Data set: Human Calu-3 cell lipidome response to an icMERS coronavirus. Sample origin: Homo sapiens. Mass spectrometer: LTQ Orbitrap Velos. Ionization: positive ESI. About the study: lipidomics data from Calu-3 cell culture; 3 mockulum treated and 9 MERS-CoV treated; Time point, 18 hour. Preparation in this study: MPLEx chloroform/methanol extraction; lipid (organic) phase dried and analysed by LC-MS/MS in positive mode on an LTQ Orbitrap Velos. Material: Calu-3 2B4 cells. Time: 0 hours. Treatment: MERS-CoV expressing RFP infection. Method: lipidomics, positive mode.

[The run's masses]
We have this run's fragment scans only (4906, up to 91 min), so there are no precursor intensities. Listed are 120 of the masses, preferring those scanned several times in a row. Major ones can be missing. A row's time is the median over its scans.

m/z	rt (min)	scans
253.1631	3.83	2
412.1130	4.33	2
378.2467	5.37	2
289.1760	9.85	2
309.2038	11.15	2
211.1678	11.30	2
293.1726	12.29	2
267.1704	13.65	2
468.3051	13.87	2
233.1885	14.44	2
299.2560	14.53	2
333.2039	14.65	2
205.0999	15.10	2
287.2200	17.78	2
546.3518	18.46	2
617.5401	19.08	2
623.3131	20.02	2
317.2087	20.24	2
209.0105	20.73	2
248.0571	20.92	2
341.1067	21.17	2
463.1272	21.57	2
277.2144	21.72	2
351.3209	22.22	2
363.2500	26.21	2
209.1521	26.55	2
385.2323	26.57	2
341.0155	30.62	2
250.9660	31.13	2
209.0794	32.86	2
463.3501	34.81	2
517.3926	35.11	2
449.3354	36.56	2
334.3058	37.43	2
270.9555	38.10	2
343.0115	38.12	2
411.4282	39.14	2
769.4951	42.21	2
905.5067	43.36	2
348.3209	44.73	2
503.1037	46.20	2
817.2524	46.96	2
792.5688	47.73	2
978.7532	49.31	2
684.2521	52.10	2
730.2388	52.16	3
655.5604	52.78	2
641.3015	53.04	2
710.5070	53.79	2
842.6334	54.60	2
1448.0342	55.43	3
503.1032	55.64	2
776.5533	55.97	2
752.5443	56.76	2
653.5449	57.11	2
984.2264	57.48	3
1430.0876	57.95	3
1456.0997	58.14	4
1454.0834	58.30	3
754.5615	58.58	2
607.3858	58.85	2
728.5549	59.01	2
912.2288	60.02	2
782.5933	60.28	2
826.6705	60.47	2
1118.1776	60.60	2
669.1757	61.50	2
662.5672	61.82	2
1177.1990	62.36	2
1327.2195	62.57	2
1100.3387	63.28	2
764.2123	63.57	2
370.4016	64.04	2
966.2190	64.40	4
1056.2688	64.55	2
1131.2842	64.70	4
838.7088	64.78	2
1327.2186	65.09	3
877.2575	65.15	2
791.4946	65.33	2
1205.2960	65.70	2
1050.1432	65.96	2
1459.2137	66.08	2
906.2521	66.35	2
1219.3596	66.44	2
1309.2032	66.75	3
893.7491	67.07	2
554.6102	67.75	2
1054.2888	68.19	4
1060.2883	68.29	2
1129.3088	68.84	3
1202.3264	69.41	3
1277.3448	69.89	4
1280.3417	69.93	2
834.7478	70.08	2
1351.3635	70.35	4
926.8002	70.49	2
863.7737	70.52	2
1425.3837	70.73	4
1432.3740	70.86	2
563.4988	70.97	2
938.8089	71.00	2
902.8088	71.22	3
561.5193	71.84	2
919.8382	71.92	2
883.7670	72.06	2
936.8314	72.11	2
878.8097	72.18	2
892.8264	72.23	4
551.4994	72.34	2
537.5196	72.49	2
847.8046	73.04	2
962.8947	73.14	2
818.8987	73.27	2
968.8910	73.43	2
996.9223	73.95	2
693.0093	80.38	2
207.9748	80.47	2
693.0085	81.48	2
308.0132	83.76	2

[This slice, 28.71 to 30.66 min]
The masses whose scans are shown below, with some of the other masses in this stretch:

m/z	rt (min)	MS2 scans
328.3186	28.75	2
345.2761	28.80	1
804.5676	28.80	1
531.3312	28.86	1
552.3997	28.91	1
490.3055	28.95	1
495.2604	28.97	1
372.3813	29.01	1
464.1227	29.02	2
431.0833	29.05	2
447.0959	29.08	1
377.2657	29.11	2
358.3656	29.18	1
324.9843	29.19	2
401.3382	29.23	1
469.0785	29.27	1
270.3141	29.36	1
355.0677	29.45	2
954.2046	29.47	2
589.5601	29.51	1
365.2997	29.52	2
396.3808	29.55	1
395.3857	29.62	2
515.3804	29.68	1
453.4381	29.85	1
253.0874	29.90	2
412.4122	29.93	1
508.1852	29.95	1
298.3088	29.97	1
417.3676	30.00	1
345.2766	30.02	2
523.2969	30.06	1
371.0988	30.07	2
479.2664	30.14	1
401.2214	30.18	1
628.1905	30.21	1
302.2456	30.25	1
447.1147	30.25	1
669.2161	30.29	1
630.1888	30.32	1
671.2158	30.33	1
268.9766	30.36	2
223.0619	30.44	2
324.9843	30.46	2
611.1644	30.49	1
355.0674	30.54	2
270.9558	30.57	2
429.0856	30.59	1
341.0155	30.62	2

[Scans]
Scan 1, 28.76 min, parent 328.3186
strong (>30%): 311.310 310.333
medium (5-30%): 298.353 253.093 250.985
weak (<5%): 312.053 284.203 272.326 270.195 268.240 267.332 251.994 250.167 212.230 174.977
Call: Tentative composition C20H42NO2+. Some main peaks are unassigned, so the spectrum may be mixed.

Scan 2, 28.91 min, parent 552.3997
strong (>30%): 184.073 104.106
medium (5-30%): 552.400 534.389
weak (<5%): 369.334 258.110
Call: Lipid: LPC 20:0 (C28H58NO7P, [M+H]+).
Assigned peaks: 104.106 = C5H14NO+ | 184.073 = C5H15NO4P+ | 534.389 = C28H57NO6P+ loss of H2O | 552.400 = precursor

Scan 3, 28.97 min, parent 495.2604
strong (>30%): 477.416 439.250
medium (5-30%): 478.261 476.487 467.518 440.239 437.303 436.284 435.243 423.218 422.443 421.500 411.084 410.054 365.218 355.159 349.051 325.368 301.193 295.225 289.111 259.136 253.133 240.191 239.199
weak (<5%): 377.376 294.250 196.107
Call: Tentative composition C28H41NaO4P+. Another ion of the same compound would help confirm this.

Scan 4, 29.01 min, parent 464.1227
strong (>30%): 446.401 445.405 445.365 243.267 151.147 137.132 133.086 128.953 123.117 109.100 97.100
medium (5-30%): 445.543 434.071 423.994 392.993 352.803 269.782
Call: By mass alone: 151.147 C11H19+, 137.132 C10H17+, 133.086 C6H13O3+, 123.117 C9H15+, 109.100 C8H13+. Possible markers: 133.086 (polyethylene glycol unit). Formula candidates: C26H23ClNO5+ 0.11. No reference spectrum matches.

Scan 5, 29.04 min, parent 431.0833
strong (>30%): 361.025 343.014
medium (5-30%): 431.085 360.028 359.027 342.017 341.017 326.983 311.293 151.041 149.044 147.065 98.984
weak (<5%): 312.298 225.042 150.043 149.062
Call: Reads as metal adduct ion.

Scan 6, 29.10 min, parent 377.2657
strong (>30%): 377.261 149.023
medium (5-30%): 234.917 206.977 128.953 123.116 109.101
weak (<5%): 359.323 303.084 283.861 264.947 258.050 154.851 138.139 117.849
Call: Tentative composition C23H37O4+. This scan alone may not settle the call.

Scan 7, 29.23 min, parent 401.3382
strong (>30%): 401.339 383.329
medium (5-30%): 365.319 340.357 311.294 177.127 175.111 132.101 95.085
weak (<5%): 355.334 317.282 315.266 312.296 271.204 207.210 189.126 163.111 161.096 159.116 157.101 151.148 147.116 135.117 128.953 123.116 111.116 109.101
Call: The ion is C27H45O2+. Class: Steroids and steroid derivatives.
Assigned peaks: 95.085 = C7H11+ | 109.101 = C8H13+ | 175.111 = C12H15O+ | 177.127 = C12H17O+ | 207.210 = C15H27+ loss of C12H18O2 | 311.294 = C20H39O2+ loss of C7H6 | 365.319 = C27H41+ loss of 2 H2O | 383.329 = C27H43O+ loss of H2O | 401.339 = precursor

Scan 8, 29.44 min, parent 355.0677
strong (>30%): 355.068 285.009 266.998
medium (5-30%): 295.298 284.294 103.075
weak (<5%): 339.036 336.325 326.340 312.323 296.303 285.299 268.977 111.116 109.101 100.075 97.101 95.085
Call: Reads as siloxane background ion.

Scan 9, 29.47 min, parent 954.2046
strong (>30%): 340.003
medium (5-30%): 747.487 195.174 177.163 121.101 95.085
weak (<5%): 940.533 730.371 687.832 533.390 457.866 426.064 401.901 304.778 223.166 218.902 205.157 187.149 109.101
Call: By mass alone: 121.101 C9H13+, 95.085 C7H11+. Formula: undetermined. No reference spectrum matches.

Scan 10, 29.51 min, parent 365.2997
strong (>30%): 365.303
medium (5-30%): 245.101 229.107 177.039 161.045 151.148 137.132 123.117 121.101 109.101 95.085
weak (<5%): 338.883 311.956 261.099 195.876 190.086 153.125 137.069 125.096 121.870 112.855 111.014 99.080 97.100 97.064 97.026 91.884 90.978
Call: Tentative composition C21H42NaO3+. Another ion of the same compound would help confirm this.
Assigned peaks: 95.085 = C7H11+ | 97.026 = C3H6NaO2+ | 97.064 = C6H9O+ | 97.100 = C7H13+ | 99.080 = C6H11O+ | 109.101 = C8H13+ | 121.101 = C9H13+ | 123.117 = C9H15+ | 125.096 = C8H13O+ | 137.132 = C10H17+ | 151.148 = C11H19+ | 153.125 = C8H18NaO+ | 365.303 = precursor

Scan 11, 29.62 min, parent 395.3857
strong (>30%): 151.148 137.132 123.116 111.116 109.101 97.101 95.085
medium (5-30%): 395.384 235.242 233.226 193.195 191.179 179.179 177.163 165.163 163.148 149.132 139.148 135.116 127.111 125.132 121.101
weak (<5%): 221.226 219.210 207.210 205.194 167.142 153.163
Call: Ion C26H51O2+, likely [M+H]+ of C26H50O2; structure open.
Assigned peaks: 95.085 = C7H11+ | 97.101 = C7H13+ | 109.101 = C8H13+ | 111.116 = C8H15+ | 121.101 = C9H13+ | 123.116 = C9H15+ | 125.132 = C9H17+ | 127.111 = C8H15O+ | 135.116 = C10H15+ | 137.132 = C10H17+ | 139.148 = C10H19+ | 149.132 = C11H17+ | 151.148 = C11H19+ | 163.148 = C12H19+ | 165.163 = C12H21+ | 177.163 = C13H21+ | 179.179 = C13H23+ | 191.179 = C14H23+ | 193.195 = C14H25+ | 205.194 = C15H25+ | 207.210 = C15H27+ loss of C11H24O2 | 235.242 = C17H31+ loss of C9H20O2 | 395.384 = precursor

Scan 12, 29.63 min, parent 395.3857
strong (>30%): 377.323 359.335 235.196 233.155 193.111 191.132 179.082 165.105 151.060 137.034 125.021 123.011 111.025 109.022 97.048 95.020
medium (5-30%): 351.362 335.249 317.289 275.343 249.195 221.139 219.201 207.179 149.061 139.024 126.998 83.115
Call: The ion is C26H51O2+. This scan alone may not settle the call. Some main peaks are unassigned, so the spectrum may be mixed.

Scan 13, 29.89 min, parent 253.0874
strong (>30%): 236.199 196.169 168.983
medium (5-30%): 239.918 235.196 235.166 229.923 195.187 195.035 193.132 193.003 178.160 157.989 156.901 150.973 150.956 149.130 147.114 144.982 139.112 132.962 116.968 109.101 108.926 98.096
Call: By mass alone: 109.101 C8H13+. Formula: undetermined. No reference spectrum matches.

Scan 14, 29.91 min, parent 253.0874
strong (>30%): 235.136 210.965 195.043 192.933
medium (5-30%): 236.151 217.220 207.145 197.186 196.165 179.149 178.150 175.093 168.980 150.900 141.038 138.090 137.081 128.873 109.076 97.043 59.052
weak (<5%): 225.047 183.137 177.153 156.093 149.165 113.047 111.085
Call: By mass alone: 137.081 C6H9N4+. Formula: undetermined. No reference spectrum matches.

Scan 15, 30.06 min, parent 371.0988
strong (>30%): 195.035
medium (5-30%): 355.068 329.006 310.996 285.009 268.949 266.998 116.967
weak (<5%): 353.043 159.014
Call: Reads as siloxane background ion. This scan alone may not settle the call.

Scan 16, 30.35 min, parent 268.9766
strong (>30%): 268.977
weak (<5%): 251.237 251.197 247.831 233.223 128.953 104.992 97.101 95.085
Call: Formula: undetermined. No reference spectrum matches.

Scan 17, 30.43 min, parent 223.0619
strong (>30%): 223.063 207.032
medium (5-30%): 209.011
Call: Reads as siloxane background ion.

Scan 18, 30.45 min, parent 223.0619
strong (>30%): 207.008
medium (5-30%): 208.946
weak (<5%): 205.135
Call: Reads as siloxane background ion. This scan alone may not settle the call.

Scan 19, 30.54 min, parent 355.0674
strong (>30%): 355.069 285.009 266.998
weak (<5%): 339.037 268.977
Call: Reads as siloxane background ion.

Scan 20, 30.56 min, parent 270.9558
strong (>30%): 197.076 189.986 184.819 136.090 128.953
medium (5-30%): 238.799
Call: Reads as inorganic or metal-containing ion.

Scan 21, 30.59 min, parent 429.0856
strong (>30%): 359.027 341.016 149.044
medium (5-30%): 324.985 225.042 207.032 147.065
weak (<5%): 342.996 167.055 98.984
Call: Reads as siloxane background ion.

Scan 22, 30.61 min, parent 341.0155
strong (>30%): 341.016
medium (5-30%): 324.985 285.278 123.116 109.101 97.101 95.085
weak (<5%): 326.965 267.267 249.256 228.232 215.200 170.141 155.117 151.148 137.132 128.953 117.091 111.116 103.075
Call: By mass alone: 137.132 C10H17+, 123.116 C9H15+, 117.091 C6H13O2+, 111.116 C8H15+, 109.101 C8H13+, 103.075 C5H11O2+, 97.101 C7H13+, 95.085 C7H11+. Formula: undetermined. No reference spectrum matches.

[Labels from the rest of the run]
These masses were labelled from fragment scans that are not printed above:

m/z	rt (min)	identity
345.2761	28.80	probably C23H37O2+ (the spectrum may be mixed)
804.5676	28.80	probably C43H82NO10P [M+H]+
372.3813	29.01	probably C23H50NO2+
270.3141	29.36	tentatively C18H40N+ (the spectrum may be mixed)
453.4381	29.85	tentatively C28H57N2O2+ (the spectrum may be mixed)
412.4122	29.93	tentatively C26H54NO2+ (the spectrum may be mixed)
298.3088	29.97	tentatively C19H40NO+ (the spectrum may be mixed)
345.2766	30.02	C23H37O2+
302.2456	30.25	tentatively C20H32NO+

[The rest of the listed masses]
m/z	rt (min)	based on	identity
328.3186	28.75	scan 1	tentatively C20H42NO2+ (the spectrum may be mixed)
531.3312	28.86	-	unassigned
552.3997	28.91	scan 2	LPC 20:0, C28H58NO7P [M+H]+
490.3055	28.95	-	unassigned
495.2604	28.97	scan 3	tentatively C28H41NaO4P+
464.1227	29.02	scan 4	unassigned
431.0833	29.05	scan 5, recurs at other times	probably a metal adduct ion (perhaps background, or a peak's tail)
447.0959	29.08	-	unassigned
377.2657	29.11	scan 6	tentatively C23H37O4+
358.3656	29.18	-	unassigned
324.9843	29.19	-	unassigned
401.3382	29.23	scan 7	C27H45O2+
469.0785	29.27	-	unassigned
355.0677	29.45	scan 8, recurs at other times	probably a siloxane background ion (perhaps background, or a peak's tail)
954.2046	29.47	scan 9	unassigned
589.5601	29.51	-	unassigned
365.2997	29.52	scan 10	tentatively C21H42NaO3+
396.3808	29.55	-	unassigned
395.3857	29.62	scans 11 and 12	probably C26H50O2 [M+H]+
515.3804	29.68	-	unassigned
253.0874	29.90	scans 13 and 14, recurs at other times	unassigned (perhaps background, or a peak's tail)
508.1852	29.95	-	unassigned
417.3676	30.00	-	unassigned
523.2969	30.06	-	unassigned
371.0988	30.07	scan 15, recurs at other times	probably a siloxane background ion (perhaps background, or a peak's tail)
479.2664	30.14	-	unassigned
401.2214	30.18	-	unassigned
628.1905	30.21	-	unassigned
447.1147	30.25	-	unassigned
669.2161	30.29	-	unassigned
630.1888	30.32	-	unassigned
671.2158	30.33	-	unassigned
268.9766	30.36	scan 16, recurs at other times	unassigned (perhaps background, or a peak's tail)
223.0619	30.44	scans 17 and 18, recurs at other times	probably a siloxane background ion (perhaps background, or a peak's tail)
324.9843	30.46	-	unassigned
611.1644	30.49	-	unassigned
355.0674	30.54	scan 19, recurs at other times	probably a siloxane background ion (perhaps background, or a peak's tail)
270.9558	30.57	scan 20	probably an inorganic or metal-containing ion
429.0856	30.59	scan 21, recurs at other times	probably a siloxane background ion (perhaps background, or a peak's tail)
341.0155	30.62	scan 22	unassigned